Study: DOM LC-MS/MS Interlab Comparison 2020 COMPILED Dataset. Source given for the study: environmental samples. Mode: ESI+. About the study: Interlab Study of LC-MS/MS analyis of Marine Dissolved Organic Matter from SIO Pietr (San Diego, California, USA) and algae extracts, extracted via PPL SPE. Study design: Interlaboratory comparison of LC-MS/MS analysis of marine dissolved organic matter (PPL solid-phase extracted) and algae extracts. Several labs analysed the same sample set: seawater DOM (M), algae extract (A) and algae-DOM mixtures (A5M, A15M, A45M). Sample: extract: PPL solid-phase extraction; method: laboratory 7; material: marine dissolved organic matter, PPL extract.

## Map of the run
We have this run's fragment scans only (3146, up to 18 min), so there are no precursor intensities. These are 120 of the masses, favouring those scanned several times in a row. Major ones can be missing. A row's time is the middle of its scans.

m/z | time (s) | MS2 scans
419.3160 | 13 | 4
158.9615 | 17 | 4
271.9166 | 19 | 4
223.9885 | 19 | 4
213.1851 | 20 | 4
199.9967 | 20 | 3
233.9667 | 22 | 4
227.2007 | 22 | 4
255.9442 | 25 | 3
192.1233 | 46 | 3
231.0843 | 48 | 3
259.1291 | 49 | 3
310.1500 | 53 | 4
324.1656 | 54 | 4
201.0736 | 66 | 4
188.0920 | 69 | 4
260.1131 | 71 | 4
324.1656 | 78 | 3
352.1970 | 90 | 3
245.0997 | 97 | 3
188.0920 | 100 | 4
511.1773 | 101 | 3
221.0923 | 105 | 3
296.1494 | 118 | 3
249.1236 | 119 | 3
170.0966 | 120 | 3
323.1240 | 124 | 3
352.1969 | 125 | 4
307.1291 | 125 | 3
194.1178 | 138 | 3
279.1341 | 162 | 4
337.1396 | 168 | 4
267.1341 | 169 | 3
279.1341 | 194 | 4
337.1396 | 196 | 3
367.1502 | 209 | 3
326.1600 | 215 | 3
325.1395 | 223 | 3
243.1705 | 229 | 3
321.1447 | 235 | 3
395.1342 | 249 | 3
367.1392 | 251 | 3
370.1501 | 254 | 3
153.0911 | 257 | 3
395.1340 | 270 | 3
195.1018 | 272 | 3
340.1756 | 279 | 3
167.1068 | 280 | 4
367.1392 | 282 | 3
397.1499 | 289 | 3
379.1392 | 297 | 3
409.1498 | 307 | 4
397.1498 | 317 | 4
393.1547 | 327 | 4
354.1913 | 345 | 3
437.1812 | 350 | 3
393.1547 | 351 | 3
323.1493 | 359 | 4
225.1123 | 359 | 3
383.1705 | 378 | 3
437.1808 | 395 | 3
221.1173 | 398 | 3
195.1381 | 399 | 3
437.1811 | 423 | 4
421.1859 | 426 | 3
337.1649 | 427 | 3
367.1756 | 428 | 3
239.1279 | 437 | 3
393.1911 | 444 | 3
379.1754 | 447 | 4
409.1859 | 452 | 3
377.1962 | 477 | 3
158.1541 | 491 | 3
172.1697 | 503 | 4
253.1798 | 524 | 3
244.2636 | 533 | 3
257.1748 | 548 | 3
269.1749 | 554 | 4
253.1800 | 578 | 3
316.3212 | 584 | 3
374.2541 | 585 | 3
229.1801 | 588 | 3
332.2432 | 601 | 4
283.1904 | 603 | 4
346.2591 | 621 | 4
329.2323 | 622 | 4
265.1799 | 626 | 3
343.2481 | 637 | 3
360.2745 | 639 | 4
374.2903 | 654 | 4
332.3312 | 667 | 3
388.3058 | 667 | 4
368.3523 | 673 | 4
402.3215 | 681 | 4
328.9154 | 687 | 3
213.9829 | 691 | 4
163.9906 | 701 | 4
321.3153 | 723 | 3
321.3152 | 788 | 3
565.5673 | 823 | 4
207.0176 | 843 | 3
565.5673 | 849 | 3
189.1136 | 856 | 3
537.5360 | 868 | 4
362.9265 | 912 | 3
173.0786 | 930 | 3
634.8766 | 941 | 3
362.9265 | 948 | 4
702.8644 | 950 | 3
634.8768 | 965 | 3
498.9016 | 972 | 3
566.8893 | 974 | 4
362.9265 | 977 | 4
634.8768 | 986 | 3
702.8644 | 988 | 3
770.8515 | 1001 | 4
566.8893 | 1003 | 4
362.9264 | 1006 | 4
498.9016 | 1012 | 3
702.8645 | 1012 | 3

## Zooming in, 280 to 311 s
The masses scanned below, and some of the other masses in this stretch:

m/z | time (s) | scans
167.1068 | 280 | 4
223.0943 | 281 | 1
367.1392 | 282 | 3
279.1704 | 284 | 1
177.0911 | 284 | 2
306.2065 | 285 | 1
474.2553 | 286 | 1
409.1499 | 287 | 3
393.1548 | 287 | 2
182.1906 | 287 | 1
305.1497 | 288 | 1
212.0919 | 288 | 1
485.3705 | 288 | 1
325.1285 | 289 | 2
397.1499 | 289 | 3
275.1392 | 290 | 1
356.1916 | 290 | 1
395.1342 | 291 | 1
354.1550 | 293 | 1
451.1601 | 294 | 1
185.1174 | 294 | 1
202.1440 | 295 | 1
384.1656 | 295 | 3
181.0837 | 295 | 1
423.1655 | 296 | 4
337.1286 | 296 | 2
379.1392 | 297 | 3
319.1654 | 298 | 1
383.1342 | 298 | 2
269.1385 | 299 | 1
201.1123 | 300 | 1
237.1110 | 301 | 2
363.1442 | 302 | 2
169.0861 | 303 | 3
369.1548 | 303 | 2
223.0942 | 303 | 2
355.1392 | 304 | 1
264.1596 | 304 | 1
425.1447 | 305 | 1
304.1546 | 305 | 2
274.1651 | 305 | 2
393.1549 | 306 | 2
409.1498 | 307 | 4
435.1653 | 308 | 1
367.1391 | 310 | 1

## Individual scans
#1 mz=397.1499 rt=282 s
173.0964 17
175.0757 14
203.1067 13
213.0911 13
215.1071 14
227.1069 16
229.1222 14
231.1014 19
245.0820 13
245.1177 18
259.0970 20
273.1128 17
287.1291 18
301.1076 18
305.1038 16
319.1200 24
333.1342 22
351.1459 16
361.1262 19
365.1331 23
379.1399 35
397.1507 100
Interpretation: Ion C19H25O9+, likely [M+H]+ of C19H24O9; structure open.
Peak formulas, by exact mass:
m/z 397.1507 C19H25O9+ precursor
m/z 379.1399 C19H23O8+ (H2O lost)
m/z 351.1459 C18H23O7+ (CH2O2 lost)
m/z 333.1342 C18H21O6+ (CH2O2 + H2O lost)
m/z 305.1038 C16H17O6+ (C3H8O3 lost)
m/z 301.1076 C17H17O5+
m/z 287.1291 C17H19O4+
m/z 273.1128 C16H17O4+
m/z 259.0970 C15H15O4+
m/z 245.1177 C15H17O3+
m/z 245.0820 C14H13O4+
m/z 231.1014 C14H15O3+
m/z 229.1222 C15H17O2+
m/z 227.1069 C15H15O2+
m/z 215.1071 C14H15O2+
m/z 213.0911 C14H13O2+
m/z 203.1067 C13H15O2+
m/z 175.0757 C11H11O2+
m/z 173.0964 C12H13O+

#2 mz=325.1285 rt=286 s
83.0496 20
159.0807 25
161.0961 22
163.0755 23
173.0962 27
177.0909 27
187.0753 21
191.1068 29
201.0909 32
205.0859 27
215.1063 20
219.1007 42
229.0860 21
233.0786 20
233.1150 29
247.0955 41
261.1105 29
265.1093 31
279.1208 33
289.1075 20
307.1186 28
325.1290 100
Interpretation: Ion C16H21O7+, likely [M+H]+ of C16H20O7; structure open.
Peak formulas, by exact mass:
m/z 325.1290 C16H21O7+ precursor
m/z 307.1186 C16H19O6+ (H2O lost)
m/z 289.1075 C16H17O5+ (2 H2O lost)
m/z 229.0860 C14H13O3+
m/z 205.0859 C12H13O3+
m/z 201.0909 C13H13O2+
m/z 191.1068 C12H15O2+
m/z 187.0753 C12H11O2+
m/z 177.0909 C11H13O2+
m/z 173.0962 C12H13O+
m/z 163.0755 C10H11O2+
m/z 161.0961 C11H13O+
m/z 159.0807 C11H11O+
m/z 83.0496 C5H7O+

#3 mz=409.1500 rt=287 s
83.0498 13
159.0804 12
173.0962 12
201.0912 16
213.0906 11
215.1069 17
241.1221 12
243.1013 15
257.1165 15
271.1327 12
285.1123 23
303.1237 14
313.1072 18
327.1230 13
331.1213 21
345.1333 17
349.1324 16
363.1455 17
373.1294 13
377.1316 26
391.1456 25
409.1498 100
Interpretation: Ion C20H25O9+, likely [M+H]+ of C20H24O9; structure open.
Peak formulas, by exact mass:
m/z 409.1498 C20H25O9+ precursor
m/z 373.1294 C20H21O7+ (2 H2O lost)
m/z 363.1455 C19H23O7+ (CH2O2 lost)
m/z 327.1230 C19H19O5+
m/z 313.1072 C18H17O5+
m/z 303.1237 C17H19O5+
m/z 285.1123 C17H17O4+
m/z 215.1069 C14H15O2+
m/z 201.0912 C13H13O2+
m/z 173.0962 C12H13O+
m/z 159.0804 C11H11O+
m/z 83.0498 C5H7O+

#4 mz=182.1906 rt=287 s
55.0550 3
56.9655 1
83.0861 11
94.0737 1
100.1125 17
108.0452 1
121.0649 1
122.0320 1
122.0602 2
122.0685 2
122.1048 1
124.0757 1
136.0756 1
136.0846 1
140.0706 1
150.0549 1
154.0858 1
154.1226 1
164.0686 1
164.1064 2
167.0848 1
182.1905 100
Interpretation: The ion is C12H24N+. This scan alone may not settle the call.
Peak formulas, by exact mass:
m/z 182.1905 C12H24N+ precursor
m/z 100.1125 C6H14N+ (C6H10 lost)
m/z 83.0861 C6H11+ (C6H13N lost)
m/z 55.0550 C4H7+

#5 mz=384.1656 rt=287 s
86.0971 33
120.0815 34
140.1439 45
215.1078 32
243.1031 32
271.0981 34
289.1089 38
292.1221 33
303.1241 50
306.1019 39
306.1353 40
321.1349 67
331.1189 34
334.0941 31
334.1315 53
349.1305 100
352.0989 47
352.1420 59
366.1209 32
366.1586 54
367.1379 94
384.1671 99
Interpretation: Tentative composition C18H26NO8+.
Peak formulas, by exact mass:
m/z 384.1671 C18H26NO8+ precursor
m/z 349.1305 C18H21O7+ (H2O + NH3 lost)
m/z 331.1189 C18H19O6+ (2 H2O + NH3 lost)
m/z 321.1349 C17H21O6+ (CH5NO2 lost)
m/z 306.1353 C16H20NO5+ (C2H6O3 lost)
m/z 303.1241 C17H19O5+
m/z 289.1089 C16H17O5+
m/z 271.0981 C16H15O4+
m/z 243.1031 C15H15O3+
m/z 215.1078 C14H15O2+

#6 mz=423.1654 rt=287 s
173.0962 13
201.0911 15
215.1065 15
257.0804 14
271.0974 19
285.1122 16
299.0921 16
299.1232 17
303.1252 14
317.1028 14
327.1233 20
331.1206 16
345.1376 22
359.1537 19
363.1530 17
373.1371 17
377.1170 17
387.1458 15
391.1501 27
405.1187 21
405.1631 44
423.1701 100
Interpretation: Mass differences fit 2 H2O to 387.1458. By mass alone: 173.0962 C12H13O+. No confident formula. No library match.

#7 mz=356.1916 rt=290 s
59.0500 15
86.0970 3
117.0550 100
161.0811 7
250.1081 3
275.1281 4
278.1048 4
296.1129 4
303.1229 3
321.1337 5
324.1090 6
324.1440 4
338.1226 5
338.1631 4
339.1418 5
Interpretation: Tentatively COC(=O)COCCOCCOCCOCCOCC(=O)OC or a related isomer (C14H26O9, [M+NH4]+).
Ranked candidates for C14H26O9 [M+NH4]+:
COC(=O)COCCOCCOCCOCCOCC(=O)OC: 0.22
O=C(O)CCOCCOCCOCCOCCOCCC(=O)O: 0.09
none of these: 0.69
Peak formulas, by exact mass:
m/z 161.0811 C7H13O4+
m/z 117.0550 C5H9O3+
m/z 59.0500 C3H7O+

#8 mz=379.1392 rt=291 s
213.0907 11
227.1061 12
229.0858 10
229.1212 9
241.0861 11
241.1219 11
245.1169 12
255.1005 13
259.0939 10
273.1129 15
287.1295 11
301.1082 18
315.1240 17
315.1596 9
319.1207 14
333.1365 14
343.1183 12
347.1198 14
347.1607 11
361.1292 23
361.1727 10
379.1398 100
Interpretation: Ion C19H23O8+, likely [M+H]+ of C19H22O8; structure open. This scan alone may not settle the call.
Peak formulas, by exact mass:
m/z 379.1398 C19H23O8+ precursor
m/z 361.1292 C19H21O7+ (H2O lost)
m/z 343.1183 C19H19O6+ (2 H2O lost)
m/z 315.1240 C18H19O5+ (CH2O2 + H2O lost)
m/z 301.1082 C17H17O5+ (C2H6O3 lost)
m/z 287.1295 C17H19O4+ (C2H4O4 lost)
m/z 273.1129 C16H17O4+
m/z 241.0861 C15H13O3+
m/z 229.0858 C14H13O3+

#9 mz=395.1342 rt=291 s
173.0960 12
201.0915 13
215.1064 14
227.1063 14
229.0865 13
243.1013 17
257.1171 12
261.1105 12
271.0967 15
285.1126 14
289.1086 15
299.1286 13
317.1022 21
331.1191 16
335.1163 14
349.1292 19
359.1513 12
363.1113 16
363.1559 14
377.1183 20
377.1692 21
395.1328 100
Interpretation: Ion C19H23O9+, likely [M+H]+ of C19H22O9; structure open.
Peak formulas, by exact mass:
m/z 395.1328 C19H23O9+ precursor
m/z 349.1292 C18H21O7+ (CH2O2 lost)
m/z 331.1191 C18H19O6+ (CH2O2 + H2O lost)
m/z 317.1022 C17H17O6+ (C2H6O3 lost)
m/z 299.1286 C18H19O4+ (CH4O5 lost)
m/z 289.1086 C16H17O5+
m/z 285.1126 C17H17O4+
m/z 271.0967 C16H15O4+
m/z 229.0865 C14H13O3+
m/z 201.0915 C13H13O2+
m/z 173.0960 C12H13O+

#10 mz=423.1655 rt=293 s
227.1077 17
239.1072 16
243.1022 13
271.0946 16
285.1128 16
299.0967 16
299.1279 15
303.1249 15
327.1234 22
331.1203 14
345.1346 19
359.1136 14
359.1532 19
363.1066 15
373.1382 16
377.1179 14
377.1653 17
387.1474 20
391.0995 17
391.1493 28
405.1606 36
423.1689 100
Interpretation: Ion C21H27O9+, likely [M+H]+ of C21H26O9; structure open.
Peak formulas, by exact mass:
m/z 423.1689 C21H27O9+ precursor
m/z 359.1136 C19H19O7+
m/z 345.1346 C19H21O6+ (C2H6O3 lost)
m/z 327.1234 C19H19O5+
m/z 299.1279 C18H19O4+
m/z 285.1128 C17H17O4+
m/z 243.1022 C15H15O3+
m/z 239.1072 C16H15O2+
m/z 227.1077 C15H15O2+

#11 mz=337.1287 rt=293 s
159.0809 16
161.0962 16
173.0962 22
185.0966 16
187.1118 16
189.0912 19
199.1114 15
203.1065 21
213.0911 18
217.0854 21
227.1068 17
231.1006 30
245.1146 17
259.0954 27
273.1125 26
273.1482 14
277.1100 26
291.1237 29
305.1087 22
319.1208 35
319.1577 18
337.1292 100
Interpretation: The ion is C17H21O7+.
Peak formulas, by exact mass:
m/z 337.1292 C17H21O7+ precursor
m/z 291.1237 C16H19O5+ (CH2O2 lost)
m/z 273.1125 C16H17O4+ (CH2O2 + H2O lost)
m/z 227.1068 C15H15O2+
m/z 213.0911 C14H13O2+
m/z 203.1065 C13H15O2+
m/z 189.0912 C12H13O2+
m/z 187.1118 C13H15O+
m/z 185.0966 C13H13O+
m/z 173.0962 C12H13O+
m/z 161.0962 C11H13O+
m/z 159.0809 C11H11O+

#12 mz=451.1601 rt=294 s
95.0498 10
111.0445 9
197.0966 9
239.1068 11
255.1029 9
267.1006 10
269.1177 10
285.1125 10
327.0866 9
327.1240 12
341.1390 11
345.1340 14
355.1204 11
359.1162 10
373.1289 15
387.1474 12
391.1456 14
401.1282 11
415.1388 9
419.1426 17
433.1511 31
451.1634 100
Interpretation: Mass differences fit H2O to 433.1511. By mass alone: 111.0445 C6H7O2+, 95.0498 C6H7O+. No confident formula. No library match.

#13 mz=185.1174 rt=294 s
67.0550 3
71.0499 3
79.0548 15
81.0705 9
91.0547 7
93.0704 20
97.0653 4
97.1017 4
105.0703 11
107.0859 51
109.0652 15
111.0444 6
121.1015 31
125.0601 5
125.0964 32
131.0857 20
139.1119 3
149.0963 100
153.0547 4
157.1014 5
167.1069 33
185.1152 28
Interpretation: Level 3: related to the [M+H-H2O]+ ion of 3-hydroxy-4-decenoic acid, CCCCCC=CC(O)CC(=O)O, with +O (+15.9949 Da). That gives C10H17O3+. The scaffold is a hypothesis.
Peak formulas, by exact mass:
m/z 167.1069 C10H15O2+ (H2O lost)
m/z 149.0963 C10H13O+ (2 H2O lost)
m/z 139.1119 C9H15O+ (CH2O2 lost)
m/z 131.0857 C10H11+ (3 H2O lost)
m/z 125.0964 C8H13O+ (C2H4O2 lost)
m/z 125.0601 C7H9O2+ (C3H8O lost)
m/z 111.0444 C6H7O2+ (C4H10O lost)
m/z 109.0652 C7H9O+ (C3H8O2 lost)
m/z 107.0859 C8H11+ (C2H6O3 lost)
m/z 105.0703 C8H9+
m/z 97.0653 C6H9O+ (C4H8O2 lost)
m/z 93.0704 C7H9+ (C3H8O3 lost)
m/z 91.0547 C7H7+
m/z 81.0705 C6H9+
m/z 79.0548 C6H7+
m/z 71.0499 C4H7O+
m/z 67.0550 C5H7+

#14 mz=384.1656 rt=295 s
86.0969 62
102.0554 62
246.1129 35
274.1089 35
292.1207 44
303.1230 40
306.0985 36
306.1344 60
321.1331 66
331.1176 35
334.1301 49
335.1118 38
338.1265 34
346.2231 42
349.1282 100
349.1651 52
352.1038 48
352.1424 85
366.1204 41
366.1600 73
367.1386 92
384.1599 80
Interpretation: The ion is C18H26NO8+.

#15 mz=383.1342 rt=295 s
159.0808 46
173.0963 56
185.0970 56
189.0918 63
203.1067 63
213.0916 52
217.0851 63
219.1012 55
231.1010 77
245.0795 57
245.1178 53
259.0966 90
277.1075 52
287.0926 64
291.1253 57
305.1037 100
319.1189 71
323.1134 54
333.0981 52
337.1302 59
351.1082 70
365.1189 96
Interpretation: Ion C18H23O9+, likely [M+H]+ of C18H22O9; structure open.
Peak formulas, by exact mass:
m/z 351.1082 C17H19O8+ (CH4O lost)
m/z 337.1302 C17H21O7+ (CH2O2 lost)
m/z 333.0981 C17H17O7+
m/z 323.1134 C16H19O7+ (C2H4O2 lost)
m/z 319.1189 C17H19O6+ (CH2O2 + H2O lost)
m/z 305.1037 C16H17O6+ (C2H6O3 lost)
m/z 287.0926 C16H15O5+
m/z 277.1075 C15H17O5+
m/z 259.0966 C15H15O4+
m/z 245.1178 C15H17O3+
m/z 213.0916 C14H13O2+
m/z 203.1067 C13H15O2+
m/z 189.0918 C12H13O2+
m/z 185.0970 C13H13O+
m/z 173.0963 C12H13O+
m/z 159.0808 C11H11O+

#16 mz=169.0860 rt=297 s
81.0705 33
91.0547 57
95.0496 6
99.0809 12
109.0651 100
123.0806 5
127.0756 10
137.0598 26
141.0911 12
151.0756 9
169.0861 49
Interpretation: The ion is C9H13O3+.
Peak formulas, by exact mass:
m/z 169.0861 C9H13O3+ precursor
m/z 151.0756 C9H11O2+ (H2O lost)
m/z 141.0911 C8H13O2+ (CO lost)
m/z 137.0598 C8H9O2+ (CH4O lost)
m/z 127.0756 C7H11O2+ (C2H2O lost)
m/z 123.0806 C8H11O+ (CH2O2 lost)
m/z 109.0651 C7H9O+ (C2H4O2 lost)
m/z 99.0809 C6H11O+ (C3H2O2 lost)
m/z 95.0496 C6H7O+ (C3H6O2 lost)
m/z 91.0547 C7H7+ (C2H6O3 lost)
m/z 81.0705 C6H9+ (C3H4O3 lost)

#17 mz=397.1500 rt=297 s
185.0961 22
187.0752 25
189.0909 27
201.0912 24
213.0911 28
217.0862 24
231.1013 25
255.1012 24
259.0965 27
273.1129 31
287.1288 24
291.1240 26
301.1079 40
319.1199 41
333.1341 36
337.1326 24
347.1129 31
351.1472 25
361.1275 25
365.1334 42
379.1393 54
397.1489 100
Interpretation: Ion C19H25O9+, likely [M+H]+ of C19H24O9; structure open.
Peak formulas, by exact mass:
m/z 397.1489 C19H25O9+ precursor
m/z 379.1393 C19H23O8+ (H2O lost)
m/z 347.1129 C18H19O7+
m/z 333.1341 C18H21O6+ (CH2O2 + H2O lost)
m/z 301.1079 C17H17O5+
m/z 291.1240 C16H19O5+
m/z 287.1288 C17H19O4+
m/z 273.1129 C16H17O4+
m/z 259.0965 C15H15O4+
m/z 217.0862 C13H13O3+
m/z 213.0911 C14H13O2+
m/z 201.0912 C13H13O2+
m/z 189.0909 C12H13O2+
m/z 187.0752 C12H11O2+
m/z 185.0961 C13H13O+

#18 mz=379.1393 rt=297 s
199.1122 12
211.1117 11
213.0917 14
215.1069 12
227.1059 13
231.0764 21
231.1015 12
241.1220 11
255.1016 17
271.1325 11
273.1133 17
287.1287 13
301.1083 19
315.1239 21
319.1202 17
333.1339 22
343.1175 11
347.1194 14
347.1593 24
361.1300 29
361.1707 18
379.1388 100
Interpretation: Ion C19H23O8+, likely [M+H]+ of C19H22O8; structure open.
Peak formulas, by exact mass:
m/z 379.1388 C19H23O8+ precursor
m/z 361.1300 C19H21O7+ (H2O lost)
m/z 333.1339 C18H21O6+ (CH2O2 lost)
m/z 315.1239 C18H19O5+ (CH2O2 + H2O lost)
m/z 301.1083 C17H17O5+ (C2H6O3 lost)
m/z 287.1287 C17H19O4+ (C2H4O4 lost)
m/z 273.1133 C16H17O4+
m/z 255.1016 C16H15O3+
m/z 231.1015 C14H15O3+
m/z 215.1069 C14H15O2+
m/z 213.0917 C14H13O2+
m/z 211.1117 C15H15O+
m/z 199.1122 C14H15O+

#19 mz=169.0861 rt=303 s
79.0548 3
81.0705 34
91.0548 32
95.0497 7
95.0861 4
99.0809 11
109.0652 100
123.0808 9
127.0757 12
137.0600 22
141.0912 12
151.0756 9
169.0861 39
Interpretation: The ion is C9H13O3+.
Peak formulas, by exact mass:
m/z 169.0861 C9H13O3+ precursor
m/z 151.0756 C9H11O2+ (H2O lost)
m/z 141.0912 C8H13O2+ (CO lost)
m/z 137.0600 C8H9O2+ (CH4O lost)
m/z 127.0757 C7H11O2+ (C2H2O lost)
m/z 123.0808 C8H11O+ (CH2O2 lost)
m/z 109.0652 C7H9O+ (C2H4O2 lost)
m/z 99.0809 C6H11O+ (C3H2O2 lost)
m/z 95.0861 C7H11+ (C2H2O3 lost)
m/z 95.0497 C6H7O+ (C3H6O2 lost)
m/z 91.0548 C7H7+ (C2H6O3 lost)
m/z 81.0705 C6H9+ (C3H4O3 lost)

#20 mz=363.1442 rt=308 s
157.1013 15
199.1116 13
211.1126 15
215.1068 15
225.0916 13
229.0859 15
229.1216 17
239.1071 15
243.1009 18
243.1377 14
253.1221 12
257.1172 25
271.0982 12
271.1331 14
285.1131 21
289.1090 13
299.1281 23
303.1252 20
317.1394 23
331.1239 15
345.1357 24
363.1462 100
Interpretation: Ion C19H23O7+, likely [M+H]+ of C19H22O7; structure open.
Ranked candidates for C19H22O7 [M+H]+:
Nagilactone C, CC(C)c1oc(=O)cc2c1C(O)C1OC(=O)C3(C)C(O)C4OC4C2(C)C13: 0.12
none of these: 0.88
Peak formulas, by exact mass:
m/z 363.1462 C19H23O7+ precursor
m/z 317.1394 C18H21O5+ (CH2O2 lost)
m/z 299.1281 C18H19O4+ (CH2O2 + H2O lost)
m/z 289.1090 C16H17O5+ (C3H6O2 lost)
m/z 285.1131 C17H17O4+ (C2H6O3 lost)
m/z 271.1331 C17H19O3+ (C2H4O4 lost)
m/z 271.0982 C16H15O4+ (C3H8O3 lost)
m/z 257.1172 C16H17O3+
m/z 239.1071 C16H15O2+
m/z 229.0859 C14H13O3+
m/z 225.0916 C15H13O2+
m/z 215.1068 C14H15O2+
m/z 211.1126 C15H15O+
m/z 199.1116 C14H15O+
m/z 157.1013 C12H13+

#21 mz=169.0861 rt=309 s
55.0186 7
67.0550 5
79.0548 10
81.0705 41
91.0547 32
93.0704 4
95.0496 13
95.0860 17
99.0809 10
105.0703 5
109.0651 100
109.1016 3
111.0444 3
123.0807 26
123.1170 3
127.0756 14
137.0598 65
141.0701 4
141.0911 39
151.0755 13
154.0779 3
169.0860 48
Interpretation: The ion is C9H13O3+.
Peak formulas, by exact mass:
m/z 169.0860 C9H13O3+ precursor
m/z 151.0755 C9H11O2+ (H2O lost)
m/z 141.0911 C8H13O2+ (CO lost)
m/z 137.0598 C8H9O2+ (CH4O lost)
m/z 127.0756 C7H11O2+ (C2H2O lost)
m/z 123.0807 C8H11O+ (CH2O2 lost)
m/z 109.0651 C7H9O+ (C2H4O2 lost)
m/z 105.0703 C8H9+ (CH2O2 + H2O lost)
m/z 99.0809 C6H11O+ (C3H2O2 lost)
m/z 95.0860 C7H11+ (C2H2O3 lost)
m/z 95.0496 C6H7O+ (C3H6O2 lost)
m/z 93.0704 C7H9+ (C2H4O3 lost)
m/z 91.0547 C7H7+ (C2H6O3 lost)
m/z 81.0705 C6H9+ (C3H4O3 lost)
m/z 79.0548 C6H7+ (C3H6O3 lost)
m/z 67.0550 C5H7+
m/z 55.0186 C3H3O+

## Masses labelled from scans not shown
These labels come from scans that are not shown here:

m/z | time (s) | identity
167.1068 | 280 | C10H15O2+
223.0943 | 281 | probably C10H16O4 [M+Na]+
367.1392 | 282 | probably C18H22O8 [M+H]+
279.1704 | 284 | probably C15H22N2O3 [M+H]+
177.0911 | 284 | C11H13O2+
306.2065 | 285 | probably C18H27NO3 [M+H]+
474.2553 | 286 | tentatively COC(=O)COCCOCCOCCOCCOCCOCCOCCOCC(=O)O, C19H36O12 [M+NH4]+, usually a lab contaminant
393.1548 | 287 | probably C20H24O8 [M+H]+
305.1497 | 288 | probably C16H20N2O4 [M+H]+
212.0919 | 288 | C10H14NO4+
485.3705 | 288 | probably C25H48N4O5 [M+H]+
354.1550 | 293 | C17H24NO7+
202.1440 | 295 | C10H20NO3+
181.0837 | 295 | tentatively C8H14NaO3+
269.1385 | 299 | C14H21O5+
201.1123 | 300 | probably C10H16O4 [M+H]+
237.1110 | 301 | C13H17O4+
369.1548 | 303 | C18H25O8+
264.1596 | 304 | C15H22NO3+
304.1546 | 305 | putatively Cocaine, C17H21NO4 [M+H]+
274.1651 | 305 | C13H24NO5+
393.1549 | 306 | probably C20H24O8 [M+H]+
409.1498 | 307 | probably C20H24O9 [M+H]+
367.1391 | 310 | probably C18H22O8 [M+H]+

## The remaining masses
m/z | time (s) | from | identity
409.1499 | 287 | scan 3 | probably C20H24O9 [M+H]+
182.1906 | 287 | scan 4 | probably C12H24N+
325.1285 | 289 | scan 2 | probably C16H20O7 [M+H]+
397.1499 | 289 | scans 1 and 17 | probably C19H24O9 [M+H]+
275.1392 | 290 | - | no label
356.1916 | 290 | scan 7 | tentatively COC(=O)COCCOCCOCCOCCOCC(=O)OC or an isomer, C14H26O9 [M+NH4]+, usually a lab contaminant
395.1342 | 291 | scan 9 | probably C19H22O9 [M+H]+
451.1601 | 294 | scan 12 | no label
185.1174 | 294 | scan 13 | C10H17O3+
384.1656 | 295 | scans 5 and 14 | tentatively C18H26NO8+
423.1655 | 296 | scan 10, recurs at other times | probably C21H26O9 [M+H]+ (perhaps background, or a peak's tail)
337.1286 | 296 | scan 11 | C17H21O7+
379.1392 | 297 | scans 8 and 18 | probably C19H22O8 [M+H]+
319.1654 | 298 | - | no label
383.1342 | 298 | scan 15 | probably C18H22O9 [M+H]+
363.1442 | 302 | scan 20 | probably C19H22O7 [M+H]+
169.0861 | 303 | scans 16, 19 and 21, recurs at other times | C9H13O3+ (perhaps background, or a peak's tail)
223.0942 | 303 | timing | probably [M+Na]+ of the molecule that gives 201.1123 (C10H16O4)
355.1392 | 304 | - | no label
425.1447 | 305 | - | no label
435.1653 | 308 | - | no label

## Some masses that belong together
- At 300 s, 2 masses probably come from one molecule, C10H16O4: 201.1123 [M+H]+ and 223.0942 [M+Na]+.